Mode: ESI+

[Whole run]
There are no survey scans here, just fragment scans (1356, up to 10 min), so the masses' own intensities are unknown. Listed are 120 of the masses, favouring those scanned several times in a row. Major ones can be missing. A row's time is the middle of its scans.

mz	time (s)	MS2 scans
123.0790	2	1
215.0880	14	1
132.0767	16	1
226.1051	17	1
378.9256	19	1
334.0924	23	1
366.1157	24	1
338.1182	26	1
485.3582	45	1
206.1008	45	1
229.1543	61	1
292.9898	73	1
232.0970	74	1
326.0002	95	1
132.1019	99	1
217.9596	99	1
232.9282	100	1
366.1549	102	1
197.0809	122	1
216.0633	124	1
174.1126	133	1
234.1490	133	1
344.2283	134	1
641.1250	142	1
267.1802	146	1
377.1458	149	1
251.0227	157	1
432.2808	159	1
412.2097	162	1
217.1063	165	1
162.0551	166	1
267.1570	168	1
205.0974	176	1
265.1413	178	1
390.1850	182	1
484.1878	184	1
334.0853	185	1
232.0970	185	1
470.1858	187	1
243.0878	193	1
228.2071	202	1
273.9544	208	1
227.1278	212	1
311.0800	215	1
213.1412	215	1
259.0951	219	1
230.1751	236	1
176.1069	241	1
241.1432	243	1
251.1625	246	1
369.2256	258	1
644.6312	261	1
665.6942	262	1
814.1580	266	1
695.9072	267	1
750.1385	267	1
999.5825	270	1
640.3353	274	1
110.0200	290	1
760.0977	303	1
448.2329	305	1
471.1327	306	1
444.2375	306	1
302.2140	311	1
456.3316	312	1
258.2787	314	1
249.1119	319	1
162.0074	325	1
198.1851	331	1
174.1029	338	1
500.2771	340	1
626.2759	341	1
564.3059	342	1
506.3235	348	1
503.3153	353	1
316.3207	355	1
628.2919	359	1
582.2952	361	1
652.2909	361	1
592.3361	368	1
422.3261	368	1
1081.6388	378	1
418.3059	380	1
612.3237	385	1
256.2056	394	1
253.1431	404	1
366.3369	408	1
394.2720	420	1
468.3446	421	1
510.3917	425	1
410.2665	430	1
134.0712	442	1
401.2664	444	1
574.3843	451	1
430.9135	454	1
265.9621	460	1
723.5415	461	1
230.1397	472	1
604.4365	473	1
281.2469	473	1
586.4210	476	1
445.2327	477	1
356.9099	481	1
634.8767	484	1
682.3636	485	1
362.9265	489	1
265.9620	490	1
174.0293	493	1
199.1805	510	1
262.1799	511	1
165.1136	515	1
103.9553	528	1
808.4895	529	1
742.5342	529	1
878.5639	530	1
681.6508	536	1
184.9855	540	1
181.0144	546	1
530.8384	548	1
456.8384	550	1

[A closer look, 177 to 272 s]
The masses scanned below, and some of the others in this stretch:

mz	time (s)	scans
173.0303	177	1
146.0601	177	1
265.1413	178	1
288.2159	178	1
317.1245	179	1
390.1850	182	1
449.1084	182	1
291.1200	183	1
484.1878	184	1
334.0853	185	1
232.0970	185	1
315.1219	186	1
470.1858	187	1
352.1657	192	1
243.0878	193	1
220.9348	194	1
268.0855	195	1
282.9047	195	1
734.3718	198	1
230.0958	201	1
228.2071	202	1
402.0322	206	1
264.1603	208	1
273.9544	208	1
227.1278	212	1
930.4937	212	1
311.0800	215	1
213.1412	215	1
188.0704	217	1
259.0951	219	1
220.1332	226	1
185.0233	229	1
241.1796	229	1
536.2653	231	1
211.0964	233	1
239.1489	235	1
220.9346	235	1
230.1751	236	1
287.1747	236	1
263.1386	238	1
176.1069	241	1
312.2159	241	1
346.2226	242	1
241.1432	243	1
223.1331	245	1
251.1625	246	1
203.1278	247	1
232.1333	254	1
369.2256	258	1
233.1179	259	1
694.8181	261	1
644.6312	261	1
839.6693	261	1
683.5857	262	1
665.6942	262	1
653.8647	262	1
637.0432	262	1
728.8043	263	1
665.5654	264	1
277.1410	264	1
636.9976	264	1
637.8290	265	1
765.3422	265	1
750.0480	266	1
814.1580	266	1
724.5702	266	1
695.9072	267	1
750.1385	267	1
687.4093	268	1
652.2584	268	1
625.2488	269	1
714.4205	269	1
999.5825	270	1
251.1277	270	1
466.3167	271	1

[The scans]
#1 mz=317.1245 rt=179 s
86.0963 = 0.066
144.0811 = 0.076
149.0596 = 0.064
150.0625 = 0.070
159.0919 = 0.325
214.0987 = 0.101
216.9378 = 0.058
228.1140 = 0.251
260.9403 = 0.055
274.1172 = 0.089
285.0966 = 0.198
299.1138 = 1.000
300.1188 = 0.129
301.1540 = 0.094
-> Ion C15H17N4O4+, likely [M+H]+ of C15H16N4O4; structure open.
Annotated peaks: 299.1138 = C15H15N4O3+ loss of H2O; 228.1140 = C13H14N3O+ loss of C2H3NO3; 159.0919 = C10H11N2+ loss of C5H6N2O4; 149.0596 = C9H9O2+ loss of C6H8N4O2; 144.0811 = C10H10N+ loss of C5H7N3O4; 86.0963 = C5H12N+

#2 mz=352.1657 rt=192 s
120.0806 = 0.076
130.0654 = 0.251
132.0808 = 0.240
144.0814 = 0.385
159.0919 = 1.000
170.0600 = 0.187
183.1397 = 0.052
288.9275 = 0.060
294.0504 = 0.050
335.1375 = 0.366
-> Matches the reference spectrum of Trp-Phe. Formula C20H21N3O3, ion [M+H]+, structure C(c1c[nH]c2ccccc12)C(N)C(=O)NC(Cc1ccccc1)C(=O)O.
Annotated peaks: 170.0600 = C11H8NO+ loss of C9H14N2O2; 159.0919 = C10H11N2+ tryptophan immonium; 144.0814 = C10H10N+; 132.0808 = C9H10N+ (*Cc1c[nH]c2ccccc12); 130.0654 = C9H8N+ indolylmethyl (quinolinium); 120.0806 = C8H10N+ phenylalanine immonium

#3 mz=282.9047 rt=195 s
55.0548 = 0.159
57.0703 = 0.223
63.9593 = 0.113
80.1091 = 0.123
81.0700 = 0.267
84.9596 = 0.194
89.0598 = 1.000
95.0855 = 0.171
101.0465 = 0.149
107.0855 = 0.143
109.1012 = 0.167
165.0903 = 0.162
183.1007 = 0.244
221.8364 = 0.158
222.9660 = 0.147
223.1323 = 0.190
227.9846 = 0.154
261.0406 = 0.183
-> Small ions: 81.0700 C6H9+, 57.0703 C4H9+, 55.0548 C4H7+. No confident formula. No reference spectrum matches.

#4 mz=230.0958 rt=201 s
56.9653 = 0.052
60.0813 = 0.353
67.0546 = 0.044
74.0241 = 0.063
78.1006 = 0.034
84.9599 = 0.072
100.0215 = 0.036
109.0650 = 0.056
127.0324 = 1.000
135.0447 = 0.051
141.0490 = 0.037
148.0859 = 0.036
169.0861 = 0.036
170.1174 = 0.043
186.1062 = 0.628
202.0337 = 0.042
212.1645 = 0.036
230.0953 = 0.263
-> Ion formula C9H16N3O2S+; adduct and structure open. Likely class: Carboxylic acids and derivatives.
Annotated peaks: 230.0953 = C9H16N3O2S+ precursor; 186.1062 = C8H16N3S+ loss of CO2; 170.1174 = C9H16NO2+ loss of N2S; 135.0447 = C8H7O2+; 127.0324 = C5H7N2S+ loss of C4H9NO2; 109.0650 = C7H9O+ loss of C2H7N3OS; 74.0241 = C2H4NO2+ loss of C7H12N2S; 67.0546 = C5H7+ loss of C4H9N3O2S; 60.0813 = C3H10N+ loss of C6H6N2O2S

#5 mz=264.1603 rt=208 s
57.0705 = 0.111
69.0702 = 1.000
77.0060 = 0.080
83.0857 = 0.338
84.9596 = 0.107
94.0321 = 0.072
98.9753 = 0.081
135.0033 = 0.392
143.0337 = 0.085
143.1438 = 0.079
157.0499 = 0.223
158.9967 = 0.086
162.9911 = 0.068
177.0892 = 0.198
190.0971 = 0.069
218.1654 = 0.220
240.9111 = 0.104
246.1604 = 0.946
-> Small ions: 83.0857 C6H11+, 69.0702 C5H9+, 57.0705 C4H9+. No confident formula. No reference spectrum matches.

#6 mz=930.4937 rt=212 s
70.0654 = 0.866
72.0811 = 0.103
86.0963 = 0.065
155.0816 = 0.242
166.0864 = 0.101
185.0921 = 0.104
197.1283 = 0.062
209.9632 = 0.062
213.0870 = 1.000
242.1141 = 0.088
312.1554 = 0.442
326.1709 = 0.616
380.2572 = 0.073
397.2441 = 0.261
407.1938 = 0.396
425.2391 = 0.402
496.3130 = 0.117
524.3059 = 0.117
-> Ion C44H68N9O13+, likely [M+H]+ of C44H67N9O13; structure open.
Annotated peaks: 326.1709 = C15H24N3O5+; 312.1554 = C14H22N3O5+; 213.0870 = C9H13N2O4+; 197.1283 = C10H17N2O2+; 185.0921 = C8H13N2O3+; 166.0864 = C9H12NO2+; 155.0816 = C7H11N2O2+; 86.0963 = C5H12N+; 72.0811 = C4H10N+; 70.0654 = C4H8N+

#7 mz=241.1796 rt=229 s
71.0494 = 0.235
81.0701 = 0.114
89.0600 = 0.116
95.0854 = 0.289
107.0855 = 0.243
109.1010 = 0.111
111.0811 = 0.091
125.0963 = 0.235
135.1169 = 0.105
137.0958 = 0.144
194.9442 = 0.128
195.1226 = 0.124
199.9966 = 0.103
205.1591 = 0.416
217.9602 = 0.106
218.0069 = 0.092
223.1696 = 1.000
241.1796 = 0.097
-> Ion C14H25O3+, likely [M+H]+ of C14H24O3; structure open.
Annotated peaks: 241.1796 = C14H25O3+ precursor; 223.1696 = C14H23O2+ loss of H2O; 205.1591 = C14H21O+ loss of 2 H2O; 137.0958 = C9H13O+ loss of C5H12O2; 135.1169 = C10H15+ loss of C4H10O3; 125.0963 = C8H13O+ loss of C6H12O2; 111.0811 = C7H11O+ loss of C7H14O2; 109.1010 = C8H13+ loss of C6H12O3; 107.0855 = C8H11+ loss of C6H14O3; 95.0854 = C7H11+ loss of C7H14O3; 81.0701 = C6H9+ loss of C8H16O3; 71.0494 = C4H7O+ loss of C10H18O2

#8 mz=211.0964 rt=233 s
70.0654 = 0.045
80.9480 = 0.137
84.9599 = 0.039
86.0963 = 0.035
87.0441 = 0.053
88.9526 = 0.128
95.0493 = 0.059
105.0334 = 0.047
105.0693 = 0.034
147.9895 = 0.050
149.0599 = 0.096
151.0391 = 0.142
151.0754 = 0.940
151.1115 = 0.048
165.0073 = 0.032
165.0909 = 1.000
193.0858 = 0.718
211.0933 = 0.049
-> Ion C11H15O4+, likely [M+H]+ of C11H14O4; structure open. Likely class: Phenylpropanoic acids.
Annotated peaks: 193.0858 = C11H13O3+ loss of H2O; 165.0909 = C10H13O2+ loss of CH2O2; 151.0754 = C9H11O2+ loss of C2H4O2; 151.0391 = C8H7O3+ loss of C3H8O; 149.0599 = C9H9O2+ loss of C2H6O2; 105.0334 = C7H5O+ loss of C4H10O3; 95.0493 = C6H7O+ loss of C5H8O3; 87.0441 = C4H7O2+ loss of C7H8O2

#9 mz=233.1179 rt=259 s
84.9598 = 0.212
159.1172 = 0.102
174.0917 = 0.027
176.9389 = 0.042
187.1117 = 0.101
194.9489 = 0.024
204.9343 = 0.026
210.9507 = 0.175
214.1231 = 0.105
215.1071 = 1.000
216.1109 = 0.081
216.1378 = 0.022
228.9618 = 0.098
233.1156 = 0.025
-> Ion C14H17O3+, likely [M+H]+ of C14H16O3; structure open.
Annotated peaks: 233.1156 = C14H17O3+ precursor; 215.1071 = C14H15O2+ loss of H2O; 187.1117 = C13H15O+ loss of CH2O2; 159.1172 = C12H15+ loss of C2H2O3

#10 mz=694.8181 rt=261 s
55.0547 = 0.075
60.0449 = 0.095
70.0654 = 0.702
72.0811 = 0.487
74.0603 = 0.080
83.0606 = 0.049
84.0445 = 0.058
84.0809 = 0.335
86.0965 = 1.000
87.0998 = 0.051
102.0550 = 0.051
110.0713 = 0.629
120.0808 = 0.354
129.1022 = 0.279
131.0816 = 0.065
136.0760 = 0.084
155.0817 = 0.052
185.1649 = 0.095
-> Small ions: 155.0817 C7H11N2O2+, 136.0760 C8H10NO+, 131.0816 C5H11N2O2+, 129.1022 C6H13N2O+, 120.0808 C8H10N+, 110.0713 C5H8N3+, 102.0550 C4H8NO2+, 86.0965 C5H12N+, 84.0809 C5H10N+, 84.0445 C4H6NO+, 74.0603 C3H8NO+, 72.0811 C4H10N+, 70.0654 C4H8N+, 60.0449 C2H6NO+, 55.0547 C4H7+. Commonly read as 120.0808 (phenylalanine immonium), 110.0713 (histidine immonium), 86.0965 (leucine or isoleucine immonium), though other structures fit. No confident formula. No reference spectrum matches.

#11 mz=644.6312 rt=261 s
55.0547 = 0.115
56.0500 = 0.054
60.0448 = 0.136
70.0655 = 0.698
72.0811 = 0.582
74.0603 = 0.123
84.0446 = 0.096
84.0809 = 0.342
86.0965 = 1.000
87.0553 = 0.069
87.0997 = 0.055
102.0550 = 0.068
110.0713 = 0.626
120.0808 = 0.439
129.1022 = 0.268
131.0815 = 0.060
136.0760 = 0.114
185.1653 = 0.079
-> Small ions: 136.0760 C8H10NO+, 131.0815 C5H11N2O2+, 129.1022 C6H13N2O+, 120.0808 C8H10N+, 110.0713 C5H8N3+, 102.0550 C4H8NO2+, 87.0553 C3H7N2O+, 86.0965 C5H12N+, 84.0809 C5H10N+, 84.0446 C4H6NO+, 74.0603 C3H8NO+, 72.0811 C4H10N+, 70.0655 C4H8N+, 60.0448 C2H6NO+, 56.0500 C3H6N+, 55.0547 C4H7+. Commonly read as 120.0808 (phenylalanine immonium), 110.0713 (histidine immonium), 86.0965 (leucine or isoleucine immonium), though other structures fit. No confident formula. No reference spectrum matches.

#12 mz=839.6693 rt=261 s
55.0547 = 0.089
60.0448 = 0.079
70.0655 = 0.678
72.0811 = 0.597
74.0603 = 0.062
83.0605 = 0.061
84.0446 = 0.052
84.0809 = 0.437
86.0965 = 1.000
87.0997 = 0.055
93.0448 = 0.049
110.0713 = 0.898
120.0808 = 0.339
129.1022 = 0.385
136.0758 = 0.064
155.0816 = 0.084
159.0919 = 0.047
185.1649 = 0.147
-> Small ions: 155.0816 C7H11N2O2+, 136.0758 C8H10NO+, 129.1022 C6H13N2O+, 120.0808 C8H10N+, 110.0713 C5H8N3+, 86.0965 C5H12N+, 84.0809 C5H10N+, 84.0446 C4H6NO+, 83.0605 C4H7N2+, 74.0603 C3H8NO+, 72.0811 C4H10N+, 70.0655 C4H8N+, 60.0448 C2H6NO+, 55.0547 C4H7+. Commonly read as 120.0808 (phenylalanine immonium), 110.0713 (histidine immonium), 86.0965 (leucine or isoleucine immonium), though other structures fit. No confident formula. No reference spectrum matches.

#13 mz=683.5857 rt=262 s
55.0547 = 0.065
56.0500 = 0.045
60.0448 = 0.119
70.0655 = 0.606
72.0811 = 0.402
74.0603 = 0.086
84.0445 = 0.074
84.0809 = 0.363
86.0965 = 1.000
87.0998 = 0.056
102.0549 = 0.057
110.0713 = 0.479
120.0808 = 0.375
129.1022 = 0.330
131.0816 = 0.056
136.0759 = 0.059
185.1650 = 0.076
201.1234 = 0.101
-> Small ions: 136.0759 C8H10NO+, 131.0816 C5H11N2O2+, 129.1022 C6H13N2O+, 120.0808 C8H10N+, 110.0713 C5H8N3+, 102.0549 C4H8NO2+, 86.0965 C5H12N+, 84.0809 C5H10N+, 84.0445 C4H6NO+, 74.0603 C3H8NO+, 72.0811 C4H10N+, 70.0655 C4H8N+, 60.0448 C2H6NO+, 55.0547 C4H7+. Commonly read as 120.0808 (phenylalanine immonium), 110.0713 (histidine immonium), 86.0965 (leucine or isoleucine immonium), though other structures fit. No confident formula. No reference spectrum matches.

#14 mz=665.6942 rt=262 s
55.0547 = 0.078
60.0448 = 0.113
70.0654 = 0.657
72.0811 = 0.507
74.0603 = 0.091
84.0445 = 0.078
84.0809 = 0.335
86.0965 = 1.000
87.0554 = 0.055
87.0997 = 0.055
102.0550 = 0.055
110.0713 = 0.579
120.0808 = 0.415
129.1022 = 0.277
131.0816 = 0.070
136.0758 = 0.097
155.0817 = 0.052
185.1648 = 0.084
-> Small ions: 155.0817 C7H11N2O2+, 136.0758 C8H10NO+, 131.0816 C5H11N2O2+, 129.1022 C6H13N2O+, 120.0808 C8H10N+, 110.0713 C5H8N3+, 102.0550 C4H8NO2+, 87.0554 C3H7N2O+, 86.0965 C5H12N+, 84.0809 C5H10N+, 84.0445 C4H6NO+, 74.0603 C3H8NO+, 72.0811 C4H10N+, 70.0654 C4H8N+, 60.0448 C2H6NO+, 55.0547 C4H7+. Commonly read as 120.0808 (phenylalanine immonium), 110.0713 (histidine immonium), 86.0965 (leucine or isoleucine immonium), though other structures fit. No confident formula. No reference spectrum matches.

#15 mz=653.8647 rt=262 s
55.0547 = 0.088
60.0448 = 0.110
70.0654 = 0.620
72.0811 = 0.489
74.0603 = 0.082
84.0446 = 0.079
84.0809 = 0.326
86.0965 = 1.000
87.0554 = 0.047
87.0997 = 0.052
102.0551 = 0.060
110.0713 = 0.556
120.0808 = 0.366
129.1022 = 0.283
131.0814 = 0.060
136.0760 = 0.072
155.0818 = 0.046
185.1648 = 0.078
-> Small ions: 136.0760 C8H10NO+, 131.0814 C5H11N2O2+, 129.1022 C6H13N2O+, 120.0808 C8H10N+, 110.0713 C5H8N3+, 102.0551 C4H8NO2+, 86.0965 C5H12N+, 84.0809 C5H10N+, 84.0446 C4H6NO+, 74.0603 C3H8NO+, 72.0811 C4H10N+, 70.0654 C4H8N+, 60.0448 C2H6NO+, 55.0547 C4H7+. Commonly read as 120.0808 (phenylalanine immonium), 110.0713 (histidine immonium), 86.0965 (leucine or isoleucine immonium), though other structures fit. No confident formula. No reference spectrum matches.

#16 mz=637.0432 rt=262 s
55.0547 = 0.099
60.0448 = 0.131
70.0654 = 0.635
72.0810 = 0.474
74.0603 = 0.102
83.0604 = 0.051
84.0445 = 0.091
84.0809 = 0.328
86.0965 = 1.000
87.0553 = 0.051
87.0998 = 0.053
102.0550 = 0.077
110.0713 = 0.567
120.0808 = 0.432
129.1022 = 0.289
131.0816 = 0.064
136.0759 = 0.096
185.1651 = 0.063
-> Small ions: 136.0759 C8H10NO+, 131.0816 C5H11N2O2+, 129.1022 C6H13N2O+, 120.0808 C8H10N+, 110.0713 C5H8N3+, 102.0550 C4H8NO2+, 87.0553 C3H7N2O+, 86.0965 C5H12N+, 84.0809 C5H10N+, 84.0445 C4H6NO+, 83.0604 C4H7N2+, 74.0603 C3H8NO+, 72.0810 C4H10N+, 70.0654 C4H8N+, 60.0448 C2H6NO+, 55.0547 C4H7+. Commonly read as 120.0808 (phenylalanine immonium), 110.0713 (histidine immonium), 86.0965 (leucine or isoleucine immonium), though other structures fit. No confident formula. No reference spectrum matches.

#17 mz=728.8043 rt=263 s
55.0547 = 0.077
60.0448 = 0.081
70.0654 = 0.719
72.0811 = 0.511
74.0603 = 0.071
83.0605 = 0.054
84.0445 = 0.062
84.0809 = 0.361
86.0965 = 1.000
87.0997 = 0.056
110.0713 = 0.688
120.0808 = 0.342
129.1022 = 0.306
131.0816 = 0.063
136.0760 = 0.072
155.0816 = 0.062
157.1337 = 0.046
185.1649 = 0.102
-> Small ions: 155.0816 C7H11N2O2+, 136.0760 C8H10NO+, 131.0816 C5H11N2O2+, 129.1022 C6H13N2O+, 120.0808 C8H10N+, 110.0713 C5H8N3+, 86.0965 C5H12N+, 84.0809 C5H10N+, 84.0445 C4H6NO+, 83.0605 C4H7N2+, 74.0603 C3H8NO+, 72.0811 C4H10N+, 70.0654 C4H8N+, 60.0448 C2H6NO+, 55.0547 C4H7+. Commonly read as 120.0808 (phenylalanine immonium), 110.0713 (histidine immonium), 86.0965 (leucine or isoleucine immonium), though other structures fit. No confident formula. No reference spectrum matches.

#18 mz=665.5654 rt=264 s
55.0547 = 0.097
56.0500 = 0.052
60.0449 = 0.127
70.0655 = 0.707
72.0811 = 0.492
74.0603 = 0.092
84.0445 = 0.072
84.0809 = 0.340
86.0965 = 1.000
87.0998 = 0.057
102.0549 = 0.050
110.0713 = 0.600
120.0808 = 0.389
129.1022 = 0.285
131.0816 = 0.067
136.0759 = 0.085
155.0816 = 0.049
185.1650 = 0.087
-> Small ions: 136.0759 C8H10NO+, 131.0816 C5H11N2O2+, 129.1022 C6H13N2O+, 120.0808 C8H10N+, 110.0713 C5H8N3+, 102.0549 C4H8NO2+, 86.0965 C5H12N+, 84.0809 C5H10N+, 84.0445 C4H6NO+, 74.0603 C3H8NO+, 72.0811 C4H10N+, 70.0655 C4H8N+, 60.0449 C2H6NO+, 56.0500 C3H6N+, 55.0547 C4H7+. Commonly read as 120.0808 (phenylalanine immonium), 110.0713 (histidine immonium), 86.0965 (leucine or isoleucine immonium), though other structures fit. No confident formula. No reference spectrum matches.

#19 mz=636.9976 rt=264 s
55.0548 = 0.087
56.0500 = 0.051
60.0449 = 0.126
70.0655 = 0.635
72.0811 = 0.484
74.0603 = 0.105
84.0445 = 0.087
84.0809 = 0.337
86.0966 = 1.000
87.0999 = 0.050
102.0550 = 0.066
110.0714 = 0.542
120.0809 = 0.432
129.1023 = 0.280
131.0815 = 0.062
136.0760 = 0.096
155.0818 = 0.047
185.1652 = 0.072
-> Small ions: 136.0760 C8H10NO+, 131.0815 C5H11N2O2+, 129.1023 C6H13N2O+, 120.0809 C8H10N+, 110.0714 C5H8N3+, 102.0550 C4H8NO2+, 86.0966 C5H12N+, 84.0809 C5H10N+, 84.0445 C4H6NO+, 74.0603 C3H8NO+, 72.0811 C4H10N+, 70.0655 C4H8N+, 60.0449 C2H6NO+, 56.0500 C3H6N+, 55.0548 C4H7+. Commonly read as 120.0809 (phenylalanine immonium), 110.0714 (histidine immonium), 86.0966 (leucine or isoleucine immonium), though other structures fit. No confident formula. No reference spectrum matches.

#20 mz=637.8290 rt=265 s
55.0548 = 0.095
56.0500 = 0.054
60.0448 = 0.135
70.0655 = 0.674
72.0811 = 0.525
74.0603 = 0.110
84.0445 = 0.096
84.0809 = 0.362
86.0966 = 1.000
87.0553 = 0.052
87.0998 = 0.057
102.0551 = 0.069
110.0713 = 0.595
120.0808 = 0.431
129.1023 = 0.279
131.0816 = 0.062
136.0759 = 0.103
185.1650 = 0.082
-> Small ions: 136.0759 C8H10NO+, 131.0816 C5H11N2O2+, 129.1023 C6H13N2O+, 120.0808 C8H10N+, 110.0713 C5H8N3+, 102.0551 C4H8NO2+, 87.0553 C3H7N2O+, 86.0966 C5H12N+, 84.0809 C5H10N+, 84.0445 C4H6NO+, 74.0603 C3H8NO+, 72.0811 C4H10N+, 70.0655 C4H8N+, 60.0448 C2H6NO+, 56.0500 C3H6N+, 55.0548 C4H7+. Commonly read as 120.0808 (phenylalanine immonium), 110.0713 (histidine immonium), 86.0966 (leucine or isoleucine immonium), though other structures fit. No confident formula. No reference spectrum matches.

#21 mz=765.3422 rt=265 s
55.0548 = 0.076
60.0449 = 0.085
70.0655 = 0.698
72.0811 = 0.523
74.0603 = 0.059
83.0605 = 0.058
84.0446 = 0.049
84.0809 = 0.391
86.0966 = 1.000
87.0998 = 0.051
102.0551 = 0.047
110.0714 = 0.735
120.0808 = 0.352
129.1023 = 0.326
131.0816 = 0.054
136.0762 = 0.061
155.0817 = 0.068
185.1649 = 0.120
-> Small ions: 155.0817 C7H11N2O2+, 136.0762 C8H10NO+, 131.0816 C5H11N2O2+, 129.1023 C6H13N2O+, 120.0808 C8H10N+, 110.0714 C5H8N3+, 86.0966 C5H12N+, 84.0809 C5H10N+, 83.0605 C4H7N2+, 74.0603 C3H8NO+, 72.0811 C4H10N+, 70.0655 C4H8N+, 60.0449 C2H6NO+, 55.0548 C4H7+. Commonly read as 120.0808 (phenylalanine immonium), 110.0714 (histidine immonium), 86.0966 (leucine or isoleucine immonium), though other structures fit. No confident formula. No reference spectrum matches.

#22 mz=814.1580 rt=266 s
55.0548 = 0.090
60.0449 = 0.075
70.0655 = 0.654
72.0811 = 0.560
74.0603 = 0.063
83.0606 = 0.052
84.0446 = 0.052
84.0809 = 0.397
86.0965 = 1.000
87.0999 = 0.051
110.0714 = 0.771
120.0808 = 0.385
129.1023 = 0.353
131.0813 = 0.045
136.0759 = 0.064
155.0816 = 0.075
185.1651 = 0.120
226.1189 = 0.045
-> Small ions: 155.0816 C7H11N2O2+, 136.0759 C8H10NO+, 129.1023 C6H13N2O+, 120.0808 C8H10N+, 110.0714 C5H8N3+, 86.0965 C5H12N+, 84.0809 C5H10N+, 84.0446 C4H6NO+, 83.0606 C4H7N2+, 74.0603 C3H8NO+, 72.0811 C4H10N+, 70.0655 C4H8N+, 60.0449 C2H6NO+, 55.0548 C4H7+. Commonly read as 120.0808 (phenylalanine immonium), 110.0714 (histidine immonium), 86.0965 (leucine or isoleucine immonium), though other structures fit. No confident formula. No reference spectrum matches.

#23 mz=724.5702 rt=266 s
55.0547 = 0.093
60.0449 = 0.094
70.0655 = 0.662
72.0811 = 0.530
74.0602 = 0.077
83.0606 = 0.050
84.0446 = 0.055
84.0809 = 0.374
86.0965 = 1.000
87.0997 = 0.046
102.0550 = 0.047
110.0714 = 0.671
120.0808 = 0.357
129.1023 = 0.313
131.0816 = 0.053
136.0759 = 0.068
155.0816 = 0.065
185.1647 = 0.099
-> Small ions: 155.0816 C7H11N2O2+, 136.0759 C8H10NO+, 131.0816 C5H11N2O2+, 129.1023 C6H13N2O+, 120.0808 C8H10N+, 110.0714 C5H8N3+, 86.0965 C5H12N+, 84.0809 C5H10N+, 84.0446 C4H6NO+, 74.0602 C3H8NO+, 72.0811 C4H10N+, 70.0655 C4H8N+, 60.0449 C2H6NO+, 55.0547 C4H7+. Commonly read as 120.0808 (phenylalanine immonium), 110.0714 (histidine immonium), 86.0965 (leucine or isoleucine immonium), though other structures fit. Ranked ion formulas (unconfirmed): C37H78N3O10+ 0.13. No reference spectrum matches.

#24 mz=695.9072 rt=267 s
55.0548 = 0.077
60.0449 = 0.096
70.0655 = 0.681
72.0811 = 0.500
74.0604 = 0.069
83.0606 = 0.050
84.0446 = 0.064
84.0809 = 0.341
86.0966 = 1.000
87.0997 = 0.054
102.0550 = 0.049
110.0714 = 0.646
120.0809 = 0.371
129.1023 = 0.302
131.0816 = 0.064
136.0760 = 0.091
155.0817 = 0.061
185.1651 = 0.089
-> Small ions: 155.0817 C7H11N2O2+, 136.0760 C8H10NO+, 131.0816 C5H11N2O2+, 129.1023 C6H13N2O+, 120.0809 C8H10N+, 110.0714 C5H8N3+, 86.0966 C5H12N+, 84.0809 C5H10N+, 84.0446 C4H6NO+, 83.0606 C4H7N2+, 74.0604 C3H8NO+, 72.0811 C4H10N+, 70.0655 C4H8N+, 60.0449 C2H6NO+, 55.0548 C4H7+. Commonly read as 120.0809 (phenylalanine immonium), 110.0714 (histidine immonium), 86.0966 (leucine or isoleucine immonium), though other structures fit. No confident formula. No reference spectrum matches.

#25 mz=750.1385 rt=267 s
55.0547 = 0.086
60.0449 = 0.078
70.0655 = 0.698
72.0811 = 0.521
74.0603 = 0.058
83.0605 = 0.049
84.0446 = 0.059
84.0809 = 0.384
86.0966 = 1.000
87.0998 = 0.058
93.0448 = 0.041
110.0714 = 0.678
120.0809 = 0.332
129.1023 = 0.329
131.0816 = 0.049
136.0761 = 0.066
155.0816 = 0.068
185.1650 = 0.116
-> Small ions: 155.0816 C7H11N2O2+, 136.0761 C8H10NO+, 129.1023 C6H13N2O+, 120.0809 C8H10N+, 110.0714 C5H8N3+, 86.0966 C5H12N+, 84.0809 C5H10N+, 84.0446 C4H6NO+, 74.0603 C3H8NO+, 72.0811 C4H10N+, 70.0655 C4H8N+, 60.0449 C2H6NO+, 55.0547 C4H7+. Commonly read as 120.0809 (phenylalanine immonium), 110.0714 (histidine immonium), 86.0966 (leucine or isoleucine immonium), though other structures fit. No confident formula. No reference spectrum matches.

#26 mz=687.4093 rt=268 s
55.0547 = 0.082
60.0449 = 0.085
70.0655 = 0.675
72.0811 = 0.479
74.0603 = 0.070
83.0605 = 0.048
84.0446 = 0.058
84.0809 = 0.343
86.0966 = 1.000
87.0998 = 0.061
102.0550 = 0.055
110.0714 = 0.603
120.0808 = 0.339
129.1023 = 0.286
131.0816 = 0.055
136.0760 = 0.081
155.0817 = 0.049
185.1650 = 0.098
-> Small ions: 136.0760 C8H10NO+, 131.0816 C5H11N2O2+, 129.1023 C6H13N2O+, 120.0808 C8H10N+, 110.0714 C5H8N3+, 102.0550 C4H8NO2+, 86.0966 C5H12N+, 84.0809 C5H10N+, 84.0446 C4H6NO+, 74.0603 C3H8NO+, 72.0811 C4H10N+, 70.0655 C4H8N+, 60.0449 C2H6NO+, 55.0547 C4H7+. Commonly read as 120.0808 (phenylalanine immonium), 110.0714 (histidine immonium), 86.0966 (leucine or isoleucine immonium), though other structures fit. No confident formula. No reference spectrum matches.

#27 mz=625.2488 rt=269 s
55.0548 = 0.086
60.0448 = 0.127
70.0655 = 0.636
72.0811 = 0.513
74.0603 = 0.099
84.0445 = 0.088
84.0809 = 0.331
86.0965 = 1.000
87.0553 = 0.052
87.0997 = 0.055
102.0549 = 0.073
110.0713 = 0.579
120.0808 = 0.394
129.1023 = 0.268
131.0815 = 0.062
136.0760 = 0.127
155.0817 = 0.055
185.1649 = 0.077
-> Small ions: 155.0817 C7H11N2O2+, 136.0760 C8H10NO+, 131.0815 C5H11N2O2+, 129.1023 C6H13N2O+, 120.0808 C8H10N+, 110.0713 C5H8N3+, 102.0549 C4H8NO2+, 87.0553 C3H7N2O+, 86.0965 C5H12N+, 84.0809 C5H10N+, 84.0445 C4H6NO+, 74.0603 C3H8NO+, 72.0811 C4H10N+, 70.0655 C4H8N+, 60.0448 C2H6NO+, 55.0548 C4H7+. Commonly read as 120.0808 (phenylalanine immonium), 110.0713 (histidine immonium), 86.0965 (leucine or isoleucine immonium), though other structures fit. No confident formula. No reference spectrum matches.

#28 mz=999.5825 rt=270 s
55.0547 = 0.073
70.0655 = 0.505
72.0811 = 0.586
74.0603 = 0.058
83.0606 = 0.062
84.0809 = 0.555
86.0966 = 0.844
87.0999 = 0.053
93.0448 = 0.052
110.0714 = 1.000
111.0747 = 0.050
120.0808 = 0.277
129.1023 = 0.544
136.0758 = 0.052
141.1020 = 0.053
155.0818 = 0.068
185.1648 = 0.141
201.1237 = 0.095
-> Small ions: 155.0818 C7H11N2O2+, 141.1020 C7H13N2O+, 136.0758 C8H10NO+, 129.1023 C6H13N2O+, 120.0808 C8H10N+, 110.0714 C5H8N3+, 93.0448 C5H5N2+, 86.0966 C5H12N+, 84.0809 C5H10N+, 83.0606 C4H7N2+, 74.0603 C3H8NO+, 72.0811 C4H10N+, 70.0655 C4H8N+, 55.0547 C4H7+. Commonly read as 120.0808 (phenylalanine immonium), 110.0714 (histidine immonium), 86.0966 (leucine or isoleucine immonium), though other structures fit. No confident formula. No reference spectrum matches.

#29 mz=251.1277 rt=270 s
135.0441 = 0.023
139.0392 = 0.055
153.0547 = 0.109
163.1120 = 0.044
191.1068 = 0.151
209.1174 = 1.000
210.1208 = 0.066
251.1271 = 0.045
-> Ion formula C14H19O4+; adduct and structure open.
Annotated peaks: 251.1271 = C14H19O4+ precursor; 209.1174 = C12H17O3+ loss of C2H2O; 191.1068 = C12H15O2+ loss of C2H4O2; 163.1120 = C11H15O+ loss of C3H4O3; 153.0547 = C8H9O3+ loss of C6H10O; 139.0392 = C7H7O3+ loss of C7H12O

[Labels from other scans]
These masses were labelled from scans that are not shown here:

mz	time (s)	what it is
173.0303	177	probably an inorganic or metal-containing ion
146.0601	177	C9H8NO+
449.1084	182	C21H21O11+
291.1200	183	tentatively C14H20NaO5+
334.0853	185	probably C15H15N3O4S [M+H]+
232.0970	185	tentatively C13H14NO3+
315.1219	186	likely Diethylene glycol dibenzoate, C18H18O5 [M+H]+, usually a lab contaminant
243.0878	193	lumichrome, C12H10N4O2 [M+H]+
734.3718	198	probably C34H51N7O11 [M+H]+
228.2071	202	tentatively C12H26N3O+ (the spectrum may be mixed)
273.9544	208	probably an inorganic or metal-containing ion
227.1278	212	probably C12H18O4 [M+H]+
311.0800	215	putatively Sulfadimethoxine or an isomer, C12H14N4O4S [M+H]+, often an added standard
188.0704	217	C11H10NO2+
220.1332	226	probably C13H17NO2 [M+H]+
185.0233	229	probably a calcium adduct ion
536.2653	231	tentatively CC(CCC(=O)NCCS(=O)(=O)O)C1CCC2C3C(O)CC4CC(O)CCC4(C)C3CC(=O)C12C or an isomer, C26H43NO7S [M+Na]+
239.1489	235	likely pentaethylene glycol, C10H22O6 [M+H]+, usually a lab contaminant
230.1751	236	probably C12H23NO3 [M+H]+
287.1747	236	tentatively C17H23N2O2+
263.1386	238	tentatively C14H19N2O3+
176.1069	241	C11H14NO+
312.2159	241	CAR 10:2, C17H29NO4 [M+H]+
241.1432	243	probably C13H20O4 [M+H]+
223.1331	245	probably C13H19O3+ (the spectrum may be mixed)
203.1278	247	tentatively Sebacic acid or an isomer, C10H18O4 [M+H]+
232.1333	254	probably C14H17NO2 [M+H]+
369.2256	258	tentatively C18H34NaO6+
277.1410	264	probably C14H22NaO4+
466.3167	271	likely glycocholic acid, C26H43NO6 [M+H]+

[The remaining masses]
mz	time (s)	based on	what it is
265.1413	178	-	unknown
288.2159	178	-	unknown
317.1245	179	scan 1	probably C15H16N4O4 [M+H]+
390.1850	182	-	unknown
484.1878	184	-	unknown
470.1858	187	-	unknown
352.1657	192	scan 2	putatively Trp-Phe, C20H21N3O3 [M+H]+
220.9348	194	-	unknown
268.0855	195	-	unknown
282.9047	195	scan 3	unknown
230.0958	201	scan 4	C9H16N3O2S+
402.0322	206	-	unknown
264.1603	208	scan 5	unknown
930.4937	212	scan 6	probably C44H67N9O13 [M+H]+
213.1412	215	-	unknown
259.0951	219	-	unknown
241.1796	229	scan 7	probably C14H24O3 [M+H]+
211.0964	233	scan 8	probably C11H14O4 [M+H]+
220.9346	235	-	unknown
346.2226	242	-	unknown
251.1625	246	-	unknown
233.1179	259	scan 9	probably C14H16O3 [M+H]+
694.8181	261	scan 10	unknown
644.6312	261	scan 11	unknown
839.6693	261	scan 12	unknown
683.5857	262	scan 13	unknown
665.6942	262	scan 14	unknown
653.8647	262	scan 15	unknown
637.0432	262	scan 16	unknown
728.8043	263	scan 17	unknown
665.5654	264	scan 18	unknown
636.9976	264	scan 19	unknown
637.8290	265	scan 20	unknown
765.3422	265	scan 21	unknown
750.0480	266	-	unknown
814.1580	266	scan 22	unknown
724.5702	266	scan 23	unknown
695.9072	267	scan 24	unknown
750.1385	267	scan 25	unknown
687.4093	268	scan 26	unknown
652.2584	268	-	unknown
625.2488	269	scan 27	unknown
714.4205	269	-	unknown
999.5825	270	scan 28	unknown
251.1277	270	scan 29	C14H19O4+